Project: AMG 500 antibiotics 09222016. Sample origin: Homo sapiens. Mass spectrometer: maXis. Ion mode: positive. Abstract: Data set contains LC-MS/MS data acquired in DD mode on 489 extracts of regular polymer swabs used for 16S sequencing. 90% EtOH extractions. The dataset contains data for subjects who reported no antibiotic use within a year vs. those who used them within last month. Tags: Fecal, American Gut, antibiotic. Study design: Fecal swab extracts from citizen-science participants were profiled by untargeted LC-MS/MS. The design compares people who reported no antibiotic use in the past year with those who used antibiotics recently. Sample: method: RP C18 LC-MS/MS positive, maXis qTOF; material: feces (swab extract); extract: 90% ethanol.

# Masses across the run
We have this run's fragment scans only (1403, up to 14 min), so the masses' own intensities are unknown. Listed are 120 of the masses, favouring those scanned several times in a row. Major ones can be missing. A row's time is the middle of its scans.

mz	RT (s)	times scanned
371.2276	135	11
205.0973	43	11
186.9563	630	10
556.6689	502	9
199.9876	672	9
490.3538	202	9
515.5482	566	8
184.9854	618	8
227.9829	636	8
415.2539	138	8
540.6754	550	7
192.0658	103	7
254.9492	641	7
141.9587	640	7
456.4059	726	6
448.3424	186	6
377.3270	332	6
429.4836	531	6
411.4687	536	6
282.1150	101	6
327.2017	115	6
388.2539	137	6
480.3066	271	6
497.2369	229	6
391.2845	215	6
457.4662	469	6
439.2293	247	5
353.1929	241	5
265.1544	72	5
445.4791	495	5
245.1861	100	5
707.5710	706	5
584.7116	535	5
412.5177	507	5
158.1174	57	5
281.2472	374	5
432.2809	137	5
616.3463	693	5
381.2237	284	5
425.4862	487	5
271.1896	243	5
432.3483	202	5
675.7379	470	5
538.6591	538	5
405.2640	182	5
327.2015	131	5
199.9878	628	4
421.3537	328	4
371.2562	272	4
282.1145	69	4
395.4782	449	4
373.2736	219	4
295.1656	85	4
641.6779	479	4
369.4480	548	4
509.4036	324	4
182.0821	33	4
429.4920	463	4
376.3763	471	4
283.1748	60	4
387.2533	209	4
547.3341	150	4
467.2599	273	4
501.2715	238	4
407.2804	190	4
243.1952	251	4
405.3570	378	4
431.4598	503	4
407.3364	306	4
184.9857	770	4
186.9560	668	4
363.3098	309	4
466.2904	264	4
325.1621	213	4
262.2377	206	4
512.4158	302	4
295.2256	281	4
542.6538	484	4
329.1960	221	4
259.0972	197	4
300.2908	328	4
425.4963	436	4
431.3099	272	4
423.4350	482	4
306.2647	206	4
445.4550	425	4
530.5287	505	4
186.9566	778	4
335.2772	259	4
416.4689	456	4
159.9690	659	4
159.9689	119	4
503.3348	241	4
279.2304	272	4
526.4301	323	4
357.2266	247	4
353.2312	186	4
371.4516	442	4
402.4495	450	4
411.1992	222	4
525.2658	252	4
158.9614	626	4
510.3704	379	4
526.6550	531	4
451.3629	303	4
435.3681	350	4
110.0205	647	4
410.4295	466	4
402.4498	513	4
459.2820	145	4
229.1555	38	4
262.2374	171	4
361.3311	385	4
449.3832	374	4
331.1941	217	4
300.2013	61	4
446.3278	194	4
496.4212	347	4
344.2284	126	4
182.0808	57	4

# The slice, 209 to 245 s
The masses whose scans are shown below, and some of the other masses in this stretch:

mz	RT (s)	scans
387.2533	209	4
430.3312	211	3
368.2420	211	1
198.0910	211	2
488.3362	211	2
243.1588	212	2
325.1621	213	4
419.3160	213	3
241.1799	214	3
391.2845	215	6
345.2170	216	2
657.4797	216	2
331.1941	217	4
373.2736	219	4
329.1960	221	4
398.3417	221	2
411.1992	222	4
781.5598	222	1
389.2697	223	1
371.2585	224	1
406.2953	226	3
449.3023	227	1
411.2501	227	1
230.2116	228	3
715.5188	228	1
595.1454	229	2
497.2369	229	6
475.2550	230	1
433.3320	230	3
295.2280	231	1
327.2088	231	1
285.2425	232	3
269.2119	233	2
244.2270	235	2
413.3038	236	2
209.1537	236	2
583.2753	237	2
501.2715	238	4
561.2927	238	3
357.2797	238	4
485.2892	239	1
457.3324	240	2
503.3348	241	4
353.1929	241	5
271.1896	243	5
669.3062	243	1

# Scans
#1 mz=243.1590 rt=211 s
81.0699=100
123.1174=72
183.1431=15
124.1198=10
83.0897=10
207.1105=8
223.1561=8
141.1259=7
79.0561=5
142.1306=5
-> Ion C13H23O4+, likely [M+H]+ of C13H22O4; structure open. This scan alone may not settle the call.
Assigned peaks: m/z 81.0699 C6H9+; m/z 123.1174 C9H15+

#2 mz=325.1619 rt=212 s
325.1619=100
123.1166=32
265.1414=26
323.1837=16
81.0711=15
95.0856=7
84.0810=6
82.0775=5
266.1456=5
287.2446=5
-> Mass differences fit C2H4O2 to 265.1414. By mass alone: 123.1166 C9H15+, 95.0856 C7H11+, 84.0810 C5H10N+, 81.0711 C6H9+. Often a marker: 84.0810 (lysine or pipecolate immonium); isomers are possible. Formula: undetermined. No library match.

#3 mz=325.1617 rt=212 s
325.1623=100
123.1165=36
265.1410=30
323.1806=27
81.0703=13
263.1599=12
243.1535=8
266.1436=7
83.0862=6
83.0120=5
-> Ion C15H26NaO6+, likely [M+Na]+ of C15H26O6; structure open.
Candidates for C15H26O6 [M+Na]+, with the chance of each: 0.08 2,2-bis(acetyloxymethyl)heptyl acetate, CCCCCC(COC(C)=O)(COC(C)=O)COC(C)=O; 0.08 (3,6-diacetyloxy-2,4-dimethylheptyl) acetate, CC(=O)OCC(C)C(OC(C)=O)C(C)CC(C)OC(C)=O; 0.84 none of these
Assigned peaks: m/z 81.0703 C6H9+; m/z 83.0120 C4H3O2+; m/z 83.0862 C6H11+; m/z 123.1165 C9H15+; m/z 263.1599 C14H24NaO3+; m/z 265.1410 C13H22NaO4+; m/z 325.1623 C15H26NaO6+ precursor

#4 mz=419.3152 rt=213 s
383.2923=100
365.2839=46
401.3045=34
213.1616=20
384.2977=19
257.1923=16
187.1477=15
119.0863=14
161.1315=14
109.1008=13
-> Composition C26H43O4+; not identified further.
Candidates, with the chance of each: 0.20 CCC1C(=O)C2C3CCC(C(C)CCC(=O)O)C3(C)CCC2C2(C)CCC(O)CC12 as [M+H]+; 0.05 CCC1C(O)C2C3CCC(C(C)CCC(=O)O)C3(C)CC(O)C2C2(C)CCC(O)CC12 as [M+H-H2O]+; 0.75 none of these
Assigned peaks: m/z 109.1008 C8H13+; m/z 119.0863 C9H11+; m/z 161.1315 C12H17+; m/z 187.1477 C14H19+; m/z 365.2839 C26H37O+; m/z 383.2923 C26H39O2+; m/z 401.3045 C26H41O3+

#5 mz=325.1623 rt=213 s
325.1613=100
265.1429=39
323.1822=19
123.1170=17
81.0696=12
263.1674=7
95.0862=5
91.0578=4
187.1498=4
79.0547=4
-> Best ion formula, uncertain: C15H26NaO6+. This scan alone may not settle the call.
Assigned peaks: m/z 79.0547 C6H7+; m/z 81.0696 C6H9+; m/z 95.0862 C7H11+; m/z 123.1170 C9H15+; m/z 325.1613 C15H26NaO6+ precursor

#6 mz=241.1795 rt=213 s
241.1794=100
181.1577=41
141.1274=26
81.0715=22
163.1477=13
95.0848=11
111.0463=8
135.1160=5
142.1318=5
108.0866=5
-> Composition C14H25O3+; not identified further. This scan alone may not settle the call.
Assigned peaks: m/z 95.0848 C7H11+; m/z 135.1160 C10H15+; m/z 141.1274 C9H17O+; m/z 163.1477 C12H19+; m/z 181.1577 C12H21O+; m/z 241.1794 C14H25O3+ precursor

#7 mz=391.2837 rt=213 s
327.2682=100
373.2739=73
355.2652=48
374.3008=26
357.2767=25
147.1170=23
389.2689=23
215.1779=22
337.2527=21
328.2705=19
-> Composition C24H39O4+; not identified further. Likely class: Steroids and steroid derivatives.
Assigned peaks: m/z 147.1170 C11H15+; m/z 215.1779 C16H23+; m/z 327.2682 C23H35O+; m/z 337.2527 C24H33O+; m/z 355.2652 C24H35O2+; m/z 373.2739 C24H37O3+

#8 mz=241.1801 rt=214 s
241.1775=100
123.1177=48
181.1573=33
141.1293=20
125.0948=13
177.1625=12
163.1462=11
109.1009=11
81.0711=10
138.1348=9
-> Best ion formula, uncertain: C14H25O3+.
Assigned peaks: m/z 81.0711 C6H9+; m/z 109.1009 C8H13+; m/z 123.1177 C9H15+; m/z 125.0948 C8H13O+; m/z 177.1625 C13H21+; m/z 181.1573 C12H21O+; m/z 241.1775 C14H25O3+ precursor

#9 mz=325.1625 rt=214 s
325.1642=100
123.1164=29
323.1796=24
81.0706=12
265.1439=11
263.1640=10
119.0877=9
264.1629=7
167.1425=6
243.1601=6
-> Best ion formula, uncertain: C15H26NaO6+. This scan alone may not settle the call.

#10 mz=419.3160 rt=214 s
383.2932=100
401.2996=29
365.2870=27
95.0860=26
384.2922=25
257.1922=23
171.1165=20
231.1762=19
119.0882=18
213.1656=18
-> Composition C26H43O4+; not identified further. This scan alone may not settle the call.

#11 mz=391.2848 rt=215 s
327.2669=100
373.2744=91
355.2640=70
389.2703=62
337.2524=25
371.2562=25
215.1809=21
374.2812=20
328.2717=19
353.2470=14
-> Tentatively 12-Ketolithocholic acid, CC(CCC(=O)O)C1CCC2C3CCC4CC(O)CCC4(C)C3CC(=O)C12C or a related isomer (C24H38O4, [M+H]+). Likely class: Steroids and steroid derivatives.
Candidates for C24H38O4 [M+H]+, with the chance of each: 0.16 12-Ketolithocholic acid, CC(CCC(=O)O)C1CCC2C3CCC4CC(O)CCC4(C)C3CC(=O)C12C; 0.05 3beta-Hydroxy-11-oxo-5beta-cholan-24-oic Acid, CC(CCC(=O)O)C1CCC2C3CCC4CC(O)CCC4(C)C3C(=O)CC12C; 0.04 3a,7k-chenodeoxy-cholic-acid, CC(CCC(=O)O)C1CCC2C3C(=O)CC4CC(O)CCC4(C)C3CCC12C; 0.75 none of these
Assigned peaks: m/z 215.1809 C16H23+; m/z 327.2669 C23H35O+; m/z 337.2524 C24H33O+; m/z 355.2640 C24H35O2+; m/z 373.2744 C24H37O3+

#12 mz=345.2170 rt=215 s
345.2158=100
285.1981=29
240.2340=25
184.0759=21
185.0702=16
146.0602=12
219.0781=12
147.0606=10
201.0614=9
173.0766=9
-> Mass differences fit C2H4O2 to 285.1981. Formula: undetermined. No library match.

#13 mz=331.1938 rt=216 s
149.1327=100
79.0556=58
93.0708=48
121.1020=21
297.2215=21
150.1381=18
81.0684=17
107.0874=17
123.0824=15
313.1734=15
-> By mass alone: 149.1327 C11H17+, 121.1020 C9H13+, 93.0708 C7H9+. Formula: undetermined. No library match.

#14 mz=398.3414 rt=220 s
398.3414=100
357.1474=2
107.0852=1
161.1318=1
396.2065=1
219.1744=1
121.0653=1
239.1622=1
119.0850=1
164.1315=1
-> Best ion formula, uncertain: C27H44NO+.

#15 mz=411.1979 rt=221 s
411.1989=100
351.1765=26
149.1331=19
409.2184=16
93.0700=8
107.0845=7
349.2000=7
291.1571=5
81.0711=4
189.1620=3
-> Ion C19H32NaO8+, likely [M+Na]+ of C19H32O8; structure open. Likely class: Carboxylic acids and derivatives.
Assigned peaks: m/z 81.0711 C6H9+; m/z 93.0700 C7H9+; m/z 107.0845 C8H11+; m/z 149.1331 C11H17+; m/z 349.2000 C18H30NaO5+; m/z 351.1765 C17H28NaO6+; m/z 411.1989 C19H32NaO8+ precursor

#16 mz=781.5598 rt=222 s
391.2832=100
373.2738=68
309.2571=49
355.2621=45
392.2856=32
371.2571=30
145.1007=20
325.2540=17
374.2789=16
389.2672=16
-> Composition C48H77O8+; not identified further. Likely class: Steroids and steroid derivatives.
Assigned peaks: m/z 145.1007 C11H13+; m/z 309.2571 C23H33+; m/z 325.2540 C23H33O+; m/z 355.2621 C24H35O2+; m/z 371.2571 C24H35O3+; m/z 373.2738 C24H37O3+; m/z 389.2672 C24H37O4+; m/z 391.2832 C24H39O4+

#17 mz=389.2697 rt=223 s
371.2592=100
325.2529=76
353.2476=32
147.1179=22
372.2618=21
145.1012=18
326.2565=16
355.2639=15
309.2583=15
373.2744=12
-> Composition C24H37O4+; not identified further. Likely class: Steroids and steroid derivatives.
Assigned peaks: m/z 145.1012 C11H13+; m/z 147.1179 C11H15+; m/z 309.2583 C23H33+; m/z 325.2529 C23H33O+; m/z 353.2476 C24H33O2+; m/z 371.2592 C24H35O3+

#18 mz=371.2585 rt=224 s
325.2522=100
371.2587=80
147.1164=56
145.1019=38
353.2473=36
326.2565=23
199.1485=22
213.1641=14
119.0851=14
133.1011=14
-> Composition C24H35O3+; not identified further. Likely class: Steroids and steroid derivatives.
Assigned peaks: m/z 119.0851 C9H11+; m/z 133.1011 C10H13+; m/z 145.1019 C11H13+; m/z 147.1164 C11H15+; m/z 199.1485 C15H19+; m/z 213.1641 C16H21+; m/z 325.2522 C23H33O+; m/z 353.2473 C24H33O2+; m/z 371.2587 C24H35O3+ precursor

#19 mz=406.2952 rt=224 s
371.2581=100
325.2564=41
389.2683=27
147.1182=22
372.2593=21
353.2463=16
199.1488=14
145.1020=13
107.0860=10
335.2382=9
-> Ion C24H40NO4+, likely [M+NH4]+ of C24H36O4; structure open. Likely class: Steroids and steroid derivatives.
Candidates for C24H36O4 [M+NH4]+, with the chance of each: 0.45 3,12-Diketocholanic acid, CC(CCC(=O)O)C1CCC2C3CCC4CC(=O)CCC4(C)C3CC(=O)C12C; 0.07 3,7-Diketocholanic acid, CC(CCC(=O)O)C1CCC2C3C(=O)CC4CC(=O)CCC4(C)C3CCC12C; 0.48 none of these
Assigned peaks: m/z 107.0860 C8H11+; m/z 145.1020 C11H13+; m/z 199.1488 C15H19+; m/z 335.2382 C24H31O+; m/z 353.2463 C24H33O2+; m/z 371.2581 C24H35O3+; m/z 389.2683 C24H37O4+

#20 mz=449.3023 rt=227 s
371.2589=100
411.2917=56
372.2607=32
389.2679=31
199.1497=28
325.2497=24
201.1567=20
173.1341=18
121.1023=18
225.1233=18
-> By mass alone: 121.1023 C9H13+. Formula: undetermined. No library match.

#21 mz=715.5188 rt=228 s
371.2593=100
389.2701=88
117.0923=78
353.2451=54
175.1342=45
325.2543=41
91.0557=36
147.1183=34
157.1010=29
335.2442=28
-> Best ion formula, uncertain: C36H75O13+. This scan alone may not settle the call.
Candidates for C36H74O13 [M+H]+, with the chance of each: 0.37 PPG (12), CC(O)COC(C)COC(C)COC(C)COC(C)COC(C)COC(C)COC(C)COC(C)COC(C)COC(C)COC(C)CO; 0.04 OCCCOCCCOCCCOCCCOCCCOCCCOCCCOCCCOCCCOCCCOCCCOCCCO; 0.59 none of these
Assigned peaks: m/z 157.1010 C12H13+; m/z 325.2543 C23H33O+; m/z 335.2442 C17H35O6+; m/z 353.2451 C24H33O2+; m/z 371.2593 C24H35O3+; m/z 389.2701 C24H37O4+

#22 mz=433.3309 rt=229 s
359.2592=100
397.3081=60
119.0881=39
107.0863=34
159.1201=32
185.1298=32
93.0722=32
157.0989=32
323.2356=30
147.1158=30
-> Composition C27H45O4+; not identified further. Much of the strong signal is not assigned to this ion.

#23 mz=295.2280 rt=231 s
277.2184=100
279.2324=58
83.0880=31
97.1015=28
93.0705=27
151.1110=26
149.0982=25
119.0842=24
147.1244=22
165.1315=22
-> Composition C18H31O3+; not identified further.

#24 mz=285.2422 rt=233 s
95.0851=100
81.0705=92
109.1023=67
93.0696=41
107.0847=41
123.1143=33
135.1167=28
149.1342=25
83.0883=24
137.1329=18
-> Composition C17H33O3+; not identified further.
Assigned peaks: m/z 81.0705 C6H9+; m/z 93.0696 C7H9+; m/z 95.0851 C7H11+; m/z 107.0847 C8H11+; m/z 109.1023 C8H13+; m/z 135.1167 C10H15+; m/z 137.1329 C10H17+

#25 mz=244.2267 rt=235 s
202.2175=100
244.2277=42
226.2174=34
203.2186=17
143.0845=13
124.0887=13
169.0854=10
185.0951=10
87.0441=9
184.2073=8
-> Ion C14H30NO2+, likely [M+H]+ of C14H29NO2; structure open. Likely class: Carboxylic acids and derivatives.
Candidates for C14H29NO2 [M+H]+, with the chance of each: 0.21 CCCCCCCCCCN(CCO)C(C)=O (in silico); 0.79 none of these
Assigned peaks: m/z 87.0441 C4H7O2+; m/z 184.2073 C12H26N+; m/z 202.2175 C12H28NO+; m/z 226.2174 C14H28NO+; m/z 244.2277 C14H30NO2+ precursor

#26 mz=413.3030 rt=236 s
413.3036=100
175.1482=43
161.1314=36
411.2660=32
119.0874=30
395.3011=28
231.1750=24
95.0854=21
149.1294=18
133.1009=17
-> Best ion formula, uncertain: C27H41O3+. This scan alone may not settle the call.

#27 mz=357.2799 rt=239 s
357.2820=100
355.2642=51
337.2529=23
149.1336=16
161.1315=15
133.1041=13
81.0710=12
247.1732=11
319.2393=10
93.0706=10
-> By mass alone: 149.1336 C11H17+, 93.0706 C7H9+, 81.0710 C6H9+. Tentative formulas, best first: C24H37O2+, score 0.48. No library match.

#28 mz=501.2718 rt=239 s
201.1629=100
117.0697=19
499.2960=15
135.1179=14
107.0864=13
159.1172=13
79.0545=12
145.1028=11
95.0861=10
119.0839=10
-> Ion C25H41O10+, likely [M+H]+ of C25H40O10; structure open. This scan alone may not settle the call.
Assigned peaks: m/z 79.0545 C6H7+; m/z 95.0861 C7H11+; m/z 107.0864 C8H11+; m/z 117.0697 C9H9+; m/z 135.1179 C10H15+; m/z 159.1172 C12H15+; m/z 201.1629 C15H21+

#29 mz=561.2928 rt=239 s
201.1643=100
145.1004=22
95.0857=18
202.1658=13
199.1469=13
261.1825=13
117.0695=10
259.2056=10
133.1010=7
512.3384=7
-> By mass alone: 133.1010 C10H13+, 117.0695 C9H9+, 95.0857 C7H11+. Formula: undetermined. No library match.

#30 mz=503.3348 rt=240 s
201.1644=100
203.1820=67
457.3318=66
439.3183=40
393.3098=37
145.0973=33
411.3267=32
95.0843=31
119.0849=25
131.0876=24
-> Composition C30H47O6+; not identified further.
Assigned peaks: m/z 95.0843 C7H11+; m/z 119.0849 C9H11+; m/z 201.1644 C15H21+; m/z 411.3267 C28H43O2+; m/z 439.3183 C29H43O3+; m/z 457.3318 C29H45O4+

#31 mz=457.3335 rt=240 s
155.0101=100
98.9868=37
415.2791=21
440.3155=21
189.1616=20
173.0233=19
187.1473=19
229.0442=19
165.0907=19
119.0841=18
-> Best ion formula, uncertain: C29H45O4+. This scan alone may not settle the call. Much of the strong signal is not assigned to this ion.

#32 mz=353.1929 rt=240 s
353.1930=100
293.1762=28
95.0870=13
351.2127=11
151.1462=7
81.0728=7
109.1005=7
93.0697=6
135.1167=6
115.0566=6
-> Best ion formula, uncertain: C17H30NaO6+. This scan alone may not settle the call.
Assigned peaks: m/z 93.0697 C7H9+; m/z 109.1005 C8H13+; m/z 135.1167 C10H15+; m/z 293.1762 C17H25O4+; m/z 353.1930 C17H30NaO6+ precursor

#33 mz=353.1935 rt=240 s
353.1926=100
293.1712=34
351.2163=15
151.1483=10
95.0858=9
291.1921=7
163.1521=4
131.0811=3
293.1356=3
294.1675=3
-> Best ion formula, uncertain: C17H30NaO6+.
Assigned peaks: m/z 95.0858 C7H11+; m/z 151.1483 C11H19+; m/z 291.1921 C16H28NaO3+; m/z 293.1356 C14H22NaO5+; m/z 293.1712 C15H26NaO4+; m/z 353.1926 C17H30NaO6+ precursor

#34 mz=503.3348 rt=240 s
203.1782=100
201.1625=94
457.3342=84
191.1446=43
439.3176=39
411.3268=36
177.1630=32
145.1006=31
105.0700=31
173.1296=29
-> Tentatively Medicagenic acid, CC1(C)CCC2(C(=O)O)CCC3(C)C(=CCC4C5(C)CC(O)C(O)C(C)(C(=O)O)C5CCC43C)C2C1 (C30H46O6, [M+H]+). Likely class: Prenol lipids.
Candidates for C30H46O6 [M+H]+, with the chance of each: 0.66 Medicagenic acid, CC1(C)CCC2(C(=O)O)CCC3(C)C(=CCC4C5(C)CC(O)C(O)C(C)(C(=O)O)C5CCC43C)C2C1; 0.34 none of these
Assigned peaks: m/z 105.0700 C8H9+; m/z 145.1006 C11H13+; m/z 177.1630 C13H21+; m/z 201.1625 C15H21+; m/z 203.1782 C15H23+; m/z 411.3268 C28H43O2+; m/z 439.3176 C29H43O3+; m/z 457.3342 C29H45O4+

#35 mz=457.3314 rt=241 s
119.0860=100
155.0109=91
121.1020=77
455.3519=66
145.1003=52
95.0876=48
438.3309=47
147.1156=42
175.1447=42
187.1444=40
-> By mass alone: 121.1020 C9H13+, 119.0860 C9H11+. Formula: undetermined. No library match.

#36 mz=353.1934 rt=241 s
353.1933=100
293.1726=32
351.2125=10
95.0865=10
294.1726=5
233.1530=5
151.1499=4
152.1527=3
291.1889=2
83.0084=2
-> Best ion formula, uncertain: C17H30NaO6+. This scan alone may not settle the call.
Assigned peaks: m/z 95.0865 C7H11+; m/z 233.1530 C15H21O2+; m/z 293.1726 C15H26NaO4+; m/z 353.1933 C17H30NaO6+ precursor

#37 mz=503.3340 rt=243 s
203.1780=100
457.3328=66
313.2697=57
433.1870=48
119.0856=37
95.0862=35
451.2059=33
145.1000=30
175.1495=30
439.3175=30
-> Best ion formula, uncertain: C30H47O6+.
Candidates for C30H46O6 [M+H]+, with the chance of each: 0.22 Medicagenic acid, CC1(C)CCC2(C(=O)O)CCC3(C)C(=CCC4C5(C)CC(O)C(O)C(C)(C(=O)O)C5CCC43C)C2C1; 0.05 ilexgeninA, CC1CCC2(C(=O)O)CCC3(C)C(=CCC4C5(C)CCC(O)C(C)(C(=O)O)C5CCC43C)C2C1(C)O; 0.73 none of these
Assigned peaks: m/z 95.0862 C7H11+; m/z 119.0856 C9H11+; m/z 145.1000 C11H13+; m/z 203.1780 C15H23+; m/z 439.3175 C29H43O3+; m/z 457.3328 C29H45O4+

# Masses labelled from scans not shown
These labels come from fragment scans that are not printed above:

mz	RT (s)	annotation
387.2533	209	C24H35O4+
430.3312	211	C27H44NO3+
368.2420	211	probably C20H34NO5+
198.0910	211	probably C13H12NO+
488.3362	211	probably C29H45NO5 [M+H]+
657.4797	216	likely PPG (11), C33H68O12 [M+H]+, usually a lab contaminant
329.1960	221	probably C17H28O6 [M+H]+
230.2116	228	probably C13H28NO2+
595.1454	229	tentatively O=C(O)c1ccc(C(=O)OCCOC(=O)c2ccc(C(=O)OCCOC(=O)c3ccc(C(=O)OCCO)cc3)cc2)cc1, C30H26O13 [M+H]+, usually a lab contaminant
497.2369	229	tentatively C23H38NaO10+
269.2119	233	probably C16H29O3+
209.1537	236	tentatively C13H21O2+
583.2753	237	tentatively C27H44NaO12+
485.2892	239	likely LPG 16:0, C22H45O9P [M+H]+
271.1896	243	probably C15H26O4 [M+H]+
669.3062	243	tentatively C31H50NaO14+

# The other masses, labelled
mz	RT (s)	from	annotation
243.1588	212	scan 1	probably C13H22O4 [M+H]+
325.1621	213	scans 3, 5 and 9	probably C15H26O6 [M+Na]+
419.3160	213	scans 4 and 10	C26H43O4+
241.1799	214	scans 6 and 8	probably C14H25O3+
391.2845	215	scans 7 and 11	tentatively 12-Ketolithocholic acid or an isomer, C24H38O4 [M+H]+
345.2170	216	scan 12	unassigned
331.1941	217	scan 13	unassigned
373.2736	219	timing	probably [M+H-H2O]+ of the molecule that gives 391.2845 (tentatively 12-Ketolithocholic acid or an isomer)
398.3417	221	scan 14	tentatively C27H44NO+
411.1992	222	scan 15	probably C19H32O8 [M+Na]+
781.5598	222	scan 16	C48H77O8+
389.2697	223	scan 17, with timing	probably [M+H]+ of the molecule that gives 406.2953 (C24H36O4)
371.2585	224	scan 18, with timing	probably [M+H-H2O]+ of the molecule that gives 406.2953 (C24H36O4)
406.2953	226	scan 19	probably C24H36O4 [M+NH4]+
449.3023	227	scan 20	unassigned
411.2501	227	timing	probably [M+Na]+ of the molecule that gives 406.2953 (C24H36O4)
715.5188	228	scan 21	tentatively C36H75O13+
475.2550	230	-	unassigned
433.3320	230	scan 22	probably C27H45O4+ (the spectrum may be mixed)
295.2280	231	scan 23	probably C18H31O3+
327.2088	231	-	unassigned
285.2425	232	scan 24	C17H33O3+
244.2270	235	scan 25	probably C14H29NO2 [M+H]+
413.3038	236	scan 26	tentatively C27H41O3+
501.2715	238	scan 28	probably C25H40O10 [M+H]+
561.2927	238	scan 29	unassigned
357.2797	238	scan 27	unassigned
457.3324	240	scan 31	tentatively C29H45O4+ (the spectrum may be mixed)
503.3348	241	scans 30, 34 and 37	tentatively Medicagenic acid, C30H46O6 [M+H]+
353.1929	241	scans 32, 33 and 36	tentatively C17H30NaO6+

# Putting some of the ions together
- At 215 s, 2 masses probably come from one molecule, tentatively 12-Ketolithocholic acid or an isomer (C24H38O4): 391.2845 [M+H]+ and 373.2736 [M+H-H2O]+.
- At 226 s, 4 masses probably come from one molecule, C24H36O4: 406.2953 [M+NH4]+, 389.2697 [M+H]+, 411.2501 [M+Na]+ and 371.2585 [M+H-H2O]+.